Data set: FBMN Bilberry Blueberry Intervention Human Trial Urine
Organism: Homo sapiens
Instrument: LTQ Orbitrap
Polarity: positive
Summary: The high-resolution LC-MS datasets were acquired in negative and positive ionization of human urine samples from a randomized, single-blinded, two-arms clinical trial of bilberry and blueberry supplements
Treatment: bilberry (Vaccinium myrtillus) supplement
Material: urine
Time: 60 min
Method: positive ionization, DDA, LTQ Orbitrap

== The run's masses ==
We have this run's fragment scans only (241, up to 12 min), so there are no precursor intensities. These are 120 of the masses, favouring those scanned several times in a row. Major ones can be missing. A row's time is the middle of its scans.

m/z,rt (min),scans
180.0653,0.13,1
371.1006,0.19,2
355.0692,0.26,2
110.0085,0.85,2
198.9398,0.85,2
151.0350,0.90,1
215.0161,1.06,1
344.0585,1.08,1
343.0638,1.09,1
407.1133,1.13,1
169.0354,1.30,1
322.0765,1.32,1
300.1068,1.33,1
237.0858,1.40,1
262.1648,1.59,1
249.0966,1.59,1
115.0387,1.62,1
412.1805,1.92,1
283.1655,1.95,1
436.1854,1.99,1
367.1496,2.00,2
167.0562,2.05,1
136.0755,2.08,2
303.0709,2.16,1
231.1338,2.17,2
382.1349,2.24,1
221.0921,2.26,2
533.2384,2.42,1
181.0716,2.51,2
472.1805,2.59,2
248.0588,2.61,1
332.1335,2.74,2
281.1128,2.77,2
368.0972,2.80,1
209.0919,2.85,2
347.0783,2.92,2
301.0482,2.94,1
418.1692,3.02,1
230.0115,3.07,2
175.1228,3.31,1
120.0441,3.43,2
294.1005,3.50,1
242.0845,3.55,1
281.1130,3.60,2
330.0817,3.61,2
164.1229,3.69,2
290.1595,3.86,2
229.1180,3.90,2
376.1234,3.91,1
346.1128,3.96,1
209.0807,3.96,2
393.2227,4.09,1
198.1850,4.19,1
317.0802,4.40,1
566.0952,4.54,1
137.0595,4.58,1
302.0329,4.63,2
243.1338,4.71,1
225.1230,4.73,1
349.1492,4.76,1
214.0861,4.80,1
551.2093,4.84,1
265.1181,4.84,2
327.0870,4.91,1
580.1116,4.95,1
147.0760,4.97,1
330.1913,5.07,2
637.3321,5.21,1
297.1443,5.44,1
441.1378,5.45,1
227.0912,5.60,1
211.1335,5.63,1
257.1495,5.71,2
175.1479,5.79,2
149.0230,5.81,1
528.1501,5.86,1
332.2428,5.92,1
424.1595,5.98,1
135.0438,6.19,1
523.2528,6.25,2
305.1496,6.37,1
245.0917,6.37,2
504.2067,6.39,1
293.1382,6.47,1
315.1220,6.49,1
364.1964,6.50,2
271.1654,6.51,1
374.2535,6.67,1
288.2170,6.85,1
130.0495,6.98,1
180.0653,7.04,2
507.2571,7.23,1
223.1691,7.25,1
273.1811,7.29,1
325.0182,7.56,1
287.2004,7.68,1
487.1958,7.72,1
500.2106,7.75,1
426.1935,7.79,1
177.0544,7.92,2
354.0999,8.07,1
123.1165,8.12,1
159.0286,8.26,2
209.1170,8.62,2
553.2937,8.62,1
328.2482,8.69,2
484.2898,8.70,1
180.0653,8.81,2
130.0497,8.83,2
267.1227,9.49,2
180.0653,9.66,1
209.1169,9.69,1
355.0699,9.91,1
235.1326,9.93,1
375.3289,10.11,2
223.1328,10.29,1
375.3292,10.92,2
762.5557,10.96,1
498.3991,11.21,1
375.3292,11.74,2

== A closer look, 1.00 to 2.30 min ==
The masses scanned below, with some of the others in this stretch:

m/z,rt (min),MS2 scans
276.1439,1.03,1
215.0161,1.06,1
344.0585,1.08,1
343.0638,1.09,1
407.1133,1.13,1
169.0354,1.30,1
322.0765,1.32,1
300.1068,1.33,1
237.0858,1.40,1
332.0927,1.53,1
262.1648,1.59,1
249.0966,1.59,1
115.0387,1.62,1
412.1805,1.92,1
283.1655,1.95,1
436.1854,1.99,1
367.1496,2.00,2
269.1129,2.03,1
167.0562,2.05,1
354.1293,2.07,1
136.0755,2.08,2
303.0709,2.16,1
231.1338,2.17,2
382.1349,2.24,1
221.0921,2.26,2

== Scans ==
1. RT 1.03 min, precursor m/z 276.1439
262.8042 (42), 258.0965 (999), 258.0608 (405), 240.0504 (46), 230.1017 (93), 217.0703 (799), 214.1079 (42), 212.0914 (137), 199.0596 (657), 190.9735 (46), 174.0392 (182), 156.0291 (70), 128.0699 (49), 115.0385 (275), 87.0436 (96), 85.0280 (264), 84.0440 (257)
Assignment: Tentative composition C12H22NO6+.
Fragment ions: 230.1017: C10H16NO5+ (C2H6O lost); 217.0703: C9H13O6+ (C3H9N lost); 212.0914: C10H14NO4+; 199.0596: C9H11O5+; 174.0392: C6H8NO5+; 128.0699: C6H10NO2+; 115.0385: C5H7O3+; 87.0436: C4H7O2+; 85.0280: C4H5O2+; 84.0440: C4H6NO+

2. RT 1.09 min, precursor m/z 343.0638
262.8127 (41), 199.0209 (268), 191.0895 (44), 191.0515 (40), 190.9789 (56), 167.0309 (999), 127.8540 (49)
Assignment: Tentative composition C12H16NaO10+. Another ion of the same compound would help confirm this.
Fragment ions: 199.0209: C6H8NaO6+; 191.0515: C5H12NaO6+; 167.0309: C6H8NaO4+

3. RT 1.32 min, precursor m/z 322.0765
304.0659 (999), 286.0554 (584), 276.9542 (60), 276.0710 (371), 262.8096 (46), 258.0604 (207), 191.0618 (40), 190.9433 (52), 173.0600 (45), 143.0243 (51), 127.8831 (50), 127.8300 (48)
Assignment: C11H16NO10+; most likely C11H15NO10 as [M+H]+. No structure assigned. Likely class: Carboxylic acids and derivatives.
Fragment ions: 304.0659: C11H14NO9+ (H2O lost); 286.0554: C11H12NO8+ (2 H2O lost); 276.0710: C10H14NO8+ (CH2O2 lost); 258.0604: C10H12NO7+ (CH2O2 + H2O lost)

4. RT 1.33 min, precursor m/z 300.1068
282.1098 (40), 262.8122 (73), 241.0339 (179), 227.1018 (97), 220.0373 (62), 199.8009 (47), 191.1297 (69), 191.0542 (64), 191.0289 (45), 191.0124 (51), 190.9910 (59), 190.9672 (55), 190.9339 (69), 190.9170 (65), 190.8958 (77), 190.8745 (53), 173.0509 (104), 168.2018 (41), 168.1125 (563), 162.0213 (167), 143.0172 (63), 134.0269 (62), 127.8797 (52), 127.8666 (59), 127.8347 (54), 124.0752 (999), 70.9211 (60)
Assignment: Tentative composition C13H18NO7+. This scan alone may not settle the call.
Fragment ions: 241.0339: C10H9O7+ (C3H9N lost); 191.0542: C7H11O6+; 124.0752: C7H10NO+

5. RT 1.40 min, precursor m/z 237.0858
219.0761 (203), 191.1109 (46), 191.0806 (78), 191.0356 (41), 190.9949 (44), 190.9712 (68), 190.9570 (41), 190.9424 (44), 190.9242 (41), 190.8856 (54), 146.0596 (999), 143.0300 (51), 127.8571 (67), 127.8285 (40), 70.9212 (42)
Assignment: Composition C11H13N2O4+; not identified further. This scan alone may not settle the call.
Fragment ions: 219.0761: C11H11N2O3+ (H2O lost); 191.0806: C10H11N2O2+ (CH2O2 lost); 146.0596: C9H8NO+ (C2H5NO3 lost)
Ranked candidates for C11H12N2O4 [M+H]+: Formylkynurenine, NC(CC(=O)c1ccccc1NC=O)C(=O)O, p=0.13; 3-(3-hydroxy-2-oxo-2,3-dihydro-1H-indol-3-yl)-alanine, NC(CC1(O)C(=O)Nc2ccccc21)C(=O)O, p=0.03; not listed, p=0.84

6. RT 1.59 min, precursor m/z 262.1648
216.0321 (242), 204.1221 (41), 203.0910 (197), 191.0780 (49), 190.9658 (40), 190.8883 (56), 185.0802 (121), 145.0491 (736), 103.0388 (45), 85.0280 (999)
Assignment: acylcarnitine; CAR 5:0;O; C12H23NO5; [M+H]+. The places of the oxygens and of any double bond are not determined.
Fragment ions: 204.1221: C9H18NO4+ (C3H6O lost); 203.0910: C9H15O5+ (C3H9N lost); 185.0802: C9H13O4+; 145.0491: C6H9O4+; 103.0388: C4H7O3+; 85.0280: C4H5O2+

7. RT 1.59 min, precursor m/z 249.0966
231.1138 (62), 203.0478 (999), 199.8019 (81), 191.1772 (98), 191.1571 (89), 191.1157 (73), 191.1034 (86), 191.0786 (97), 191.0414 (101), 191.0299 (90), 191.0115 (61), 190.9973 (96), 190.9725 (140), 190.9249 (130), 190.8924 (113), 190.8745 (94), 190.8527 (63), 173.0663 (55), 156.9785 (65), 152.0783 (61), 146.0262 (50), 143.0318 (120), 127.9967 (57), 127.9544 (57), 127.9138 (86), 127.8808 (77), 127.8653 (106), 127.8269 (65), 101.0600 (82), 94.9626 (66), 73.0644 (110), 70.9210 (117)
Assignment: Precursor loses C6H8O6 to 73.0644.

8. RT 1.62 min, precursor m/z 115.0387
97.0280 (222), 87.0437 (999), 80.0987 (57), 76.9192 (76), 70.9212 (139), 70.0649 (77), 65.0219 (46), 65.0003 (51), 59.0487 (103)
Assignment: C5H7O3+; most likely C5H6O3 as [M+H]+. No structure assigned.
Fragment ions: 97.0280: C5H5O2+ (H2O lost); 87.0437: C4H7O2+ (CO lost); 59.0487: C3H7O+ (C2O2 lost)

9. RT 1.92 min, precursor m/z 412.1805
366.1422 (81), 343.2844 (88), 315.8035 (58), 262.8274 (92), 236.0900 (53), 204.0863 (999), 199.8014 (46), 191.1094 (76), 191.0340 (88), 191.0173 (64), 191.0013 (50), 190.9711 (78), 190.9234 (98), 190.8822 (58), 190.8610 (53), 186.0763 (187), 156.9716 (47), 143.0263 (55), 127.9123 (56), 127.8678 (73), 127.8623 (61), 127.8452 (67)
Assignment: C16H30NO11+; most likely C16H29NO11 as [M+H]+. No structure assigned. Likely class: Organooxygen compounds.
Fragment ions: 204.0863: C8H14NO5+; 191.0340: C10H7O4+; 191.0173: C6H7O7+; 186.0763: C8H12NO4+

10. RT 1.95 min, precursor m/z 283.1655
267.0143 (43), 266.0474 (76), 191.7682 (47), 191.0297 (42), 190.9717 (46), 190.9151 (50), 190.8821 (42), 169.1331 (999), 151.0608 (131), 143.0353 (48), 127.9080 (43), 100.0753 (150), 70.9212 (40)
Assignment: No annotation.

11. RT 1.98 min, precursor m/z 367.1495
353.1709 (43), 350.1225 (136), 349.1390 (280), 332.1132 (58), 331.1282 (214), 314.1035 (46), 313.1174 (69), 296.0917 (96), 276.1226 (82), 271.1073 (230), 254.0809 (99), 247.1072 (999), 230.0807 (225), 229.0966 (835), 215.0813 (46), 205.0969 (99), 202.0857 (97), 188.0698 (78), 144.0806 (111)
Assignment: Formula C17H22N2O7, ion [M+H]+. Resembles Tryptophan 2-C-mannoside (NC(Cc1c(C2OC(CO)C(O)C(O)C2O)[nH]c2ccccc12)C(=O)O) but not peak for peak; possibly an isomer. (Organoheterocyclic compounds / Indoles and derivatives).
Fragment ions: 350.1225: C17H20NO7+ (NH3 lost); 349.1390: C17H21N2O6+ (H2O lost); 332.1132: C17H18NO6+ (H2O + NH3 lost); 331.1282: C17H19N2O5+ (2 H2O lost); 247.1072: C13H15N2O3+; 230.0807: C13H12NO3+; 229.0966: C13H13N2O2+; 205.0969: C11H13N2O2+; 144.0806: C10H10N+

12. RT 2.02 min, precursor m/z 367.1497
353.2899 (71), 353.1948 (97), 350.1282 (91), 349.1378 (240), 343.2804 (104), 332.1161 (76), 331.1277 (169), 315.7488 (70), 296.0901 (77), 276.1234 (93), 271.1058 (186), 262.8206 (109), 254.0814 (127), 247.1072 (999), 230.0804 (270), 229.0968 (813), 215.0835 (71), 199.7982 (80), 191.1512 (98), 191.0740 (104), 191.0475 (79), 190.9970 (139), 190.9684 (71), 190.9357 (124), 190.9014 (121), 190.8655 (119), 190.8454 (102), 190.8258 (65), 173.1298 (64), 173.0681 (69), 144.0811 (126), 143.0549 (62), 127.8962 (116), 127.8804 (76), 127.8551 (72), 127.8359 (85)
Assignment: Likely Tryptophan 2-C-mannoside, NC(Cc1c(C2OC(CO)C(O)C(O)C2O)[nH]c2ccccc12)C(=O)O (C17H22N2O7, [M+H]+).
Fragment ions: 349.1378: C17H21N2O6+ (H2O lost); 331.1277: C17H19N2O5+ (2 H2O lost); 296.0901: C17H14NO4+; 276.1234: C15H18NO4+ (C2H5NO3 lost); 254.0814: C15H12NO3+; 247.1072: C13H15N2O3+; 230.0804: C13H12NO3+; 229.0968: C13H13N2O2+; 144.0811: C10H10N+
Ranked candidates for C17H22N2O7 [M+H]+: Tryptophan 2-C-mannoside, NC(Cc1c(C2OC(CO)C(O)C(O)C2O)[nH]c2ccccc12)C(=O)O, p=0.83; not listed, p=0.17

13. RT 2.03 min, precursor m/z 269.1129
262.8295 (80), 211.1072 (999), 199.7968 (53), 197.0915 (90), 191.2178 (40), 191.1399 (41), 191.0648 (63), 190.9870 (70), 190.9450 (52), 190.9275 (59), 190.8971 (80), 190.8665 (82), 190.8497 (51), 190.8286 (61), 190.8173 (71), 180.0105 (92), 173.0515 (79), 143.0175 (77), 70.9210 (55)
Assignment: Tentative composition C12H17N2O5+.
Fragment ions: 211.1072: C10H15N2O3+ (C2H2O2 lost); 197.0915: C9H13N2O3+ (C3H4O2 lost)
Ranked candidates for C12H16N2O5 [M+H]+: Musk ambrette, COc1c(C(C)(C)C)cc([N+](=O)[O-])c(C)c1[N+](=O)[O-], p=0.23; not listed, p=0.77

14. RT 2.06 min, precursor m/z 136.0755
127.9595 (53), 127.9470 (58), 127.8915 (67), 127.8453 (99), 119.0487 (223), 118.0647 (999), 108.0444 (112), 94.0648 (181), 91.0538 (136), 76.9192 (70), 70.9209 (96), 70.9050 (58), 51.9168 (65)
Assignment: Composition C8H10NO+; not identified further.
Fragment ions: 119.0487: C8H7O+ (NH3 lost); 118.0647: C8H8N+ (H2O lost); 108.0444: C6H6NO+ (C2H4 lost); 94.0648: C6H8N+ (C2H2O lost); 91.0538: C7H7+ (CH3NO lost)

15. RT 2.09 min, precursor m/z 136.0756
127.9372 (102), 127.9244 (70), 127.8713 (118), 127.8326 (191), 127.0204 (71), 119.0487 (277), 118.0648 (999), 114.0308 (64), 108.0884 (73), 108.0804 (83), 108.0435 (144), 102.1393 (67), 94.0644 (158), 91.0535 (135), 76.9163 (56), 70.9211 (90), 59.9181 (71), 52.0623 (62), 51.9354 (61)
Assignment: Composition C8H10NO+; not identified further.
Fragment ions: 119.0487: C8H7O+ (NH3 lost); 118.0648: C8H8N+ (H2O lost); 108.0804: C7H10N+ (CO lost); 108.0435: C6H6NO+ (C2H4 lost); 94.0644: C6H8N+ (C2H2O lost); 91.0535: C7H7+ (CH3NO lost)

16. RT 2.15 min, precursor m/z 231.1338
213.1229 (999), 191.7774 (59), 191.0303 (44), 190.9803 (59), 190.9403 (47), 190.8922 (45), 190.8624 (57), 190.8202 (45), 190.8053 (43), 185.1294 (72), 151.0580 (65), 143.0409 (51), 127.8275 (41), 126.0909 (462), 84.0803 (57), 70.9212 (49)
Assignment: C10H19N2O4+; most likely C10H18N2O4 as [M+H]+. No structure assigned. This scan alone may not settle the call.
Fragment ions: 213.1229: C10H17N2O3+ (H2O lost); 126.0909: C7H12NO+; 84.0803: C5H10N+
Ranked candidates for C10H18N2O4 [M+H]+: CC(=O)NC1CN2CCC(O)C2C(O)C1O, p=0.15; 2-amino-4-morpholin-4-yl-6,8-dioxabicyclo[3.2.1]octan-3-ol, NC1C2COC(O2)C(N2CCOCC2)C1O, p=0.05; not listed, p=0.80

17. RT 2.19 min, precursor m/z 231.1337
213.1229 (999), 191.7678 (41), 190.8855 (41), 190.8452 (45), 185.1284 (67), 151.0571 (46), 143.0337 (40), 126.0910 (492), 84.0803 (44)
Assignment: [M+H]+ of C10H18N2O4; best candidate, uncertain: N,N'-Diacetyl-lysine, CC(=O)NCCCCC(NC(C)=O)C(=O)O. Likely class: Carboxylic acids and derivatives.
Fragment ions: 213.1229: C10H17N2O3+ (H2O lost); 185.1284: C9H17N2O2+ (CH2O2 lost); 126.0910: C7H12NO+; 84.0803: C5H10N+
Ranked candidates for C10H18N2O4 [M+H]+: N,N'-Diacetyl-lysine, CC(=O)NCCCCC(NC(C)=O)C(=O)O, p=0.66; not listed, p=0.34

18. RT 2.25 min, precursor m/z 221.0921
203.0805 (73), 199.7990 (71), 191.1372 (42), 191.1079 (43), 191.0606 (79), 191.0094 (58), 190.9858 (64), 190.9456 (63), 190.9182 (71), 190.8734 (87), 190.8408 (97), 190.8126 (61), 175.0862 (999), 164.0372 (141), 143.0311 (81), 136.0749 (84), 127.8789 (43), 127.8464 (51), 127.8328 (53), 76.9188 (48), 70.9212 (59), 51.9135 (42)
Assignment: C11H13N2O3+; most likely C11H12N2O3 as [M+H]+. No structure assigned.
Fragment ions: 203.0805: C11H11N2O2+ (H2O lost); 175.0862: C10H11N2O+ (CH2O2 lost); 136.0749: C8H10NO+ (C3H3NO2 lost)

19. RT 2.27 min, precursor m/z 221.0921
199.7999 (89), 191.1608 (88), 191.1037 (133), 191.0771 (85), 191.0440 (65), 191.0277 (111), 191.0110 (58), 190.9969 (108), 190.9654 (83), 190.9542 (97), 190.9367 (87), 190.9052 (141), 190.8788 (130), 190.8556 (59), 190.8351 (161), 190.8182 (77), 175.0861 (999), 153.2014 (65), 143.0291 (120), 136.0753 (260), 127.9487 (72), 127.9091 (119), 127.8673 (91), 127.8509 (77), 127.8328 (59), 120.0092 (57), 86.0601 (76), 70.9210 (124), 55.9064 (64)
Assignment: C11H13N2O3+; most likely C11H12N2O3 as [M+H]+. No structure assigned.
Fragment ions: 191.0440: C9H7N2O3+ (C2H6 lost); 175.0861: C10H11N2O+ (CH2O2 lost); 136.0753: C8H10NO+ (C3H3NO2 lost); 86.0601: C4H8NO+

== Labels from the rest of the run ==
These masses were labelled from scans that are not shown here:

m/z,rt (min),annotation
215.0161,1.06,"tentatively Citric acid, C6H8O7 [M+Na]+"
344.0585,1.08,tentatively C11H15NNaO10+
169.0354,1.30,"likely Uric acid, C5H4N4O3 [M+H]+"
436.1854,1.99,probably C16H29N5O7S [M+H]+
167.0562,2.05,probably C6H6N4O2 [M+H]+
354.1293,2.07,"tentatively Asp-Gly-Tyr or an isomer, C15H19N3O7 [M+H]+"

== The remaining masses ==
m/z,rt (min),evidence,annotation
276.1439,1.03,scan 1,tentatively C12H22NO6+
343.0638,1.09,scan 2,tentatively C12H16NaO10+
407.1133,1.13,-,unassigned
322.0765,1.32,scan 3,probably C11H15NO10 [M+H]+
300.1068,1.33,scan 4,tentatively C13H18NO7+
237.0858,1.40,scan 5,probably C11H13N2O4+
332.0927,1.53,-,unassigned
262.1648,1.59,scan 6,"CAR 5:0;O, C12H23NO5 [M+H]+"
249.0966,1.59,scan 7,unassigned
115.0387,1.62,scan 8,probably C5H6O3 [M+H]+
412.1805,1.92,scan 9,probably C16H29NO11 [M+H]+
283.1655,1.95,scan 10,unassigned
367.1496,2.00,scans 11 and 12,"likely Tryptophan 2-C-mannoside, C17H22N2O7 [M+H]+"
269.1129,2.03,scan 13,tentatively C12H17N2O5+
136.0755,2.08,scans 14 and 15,C8H10NO+
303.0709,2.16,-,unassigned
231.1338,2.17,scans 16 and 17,"tentatively N,N'-Diacetyl-lysine, C10H18N2O4 [M+H]+"
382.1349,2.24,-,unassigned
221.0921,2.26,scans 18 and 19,probably C11H12N2O3 [M+H]+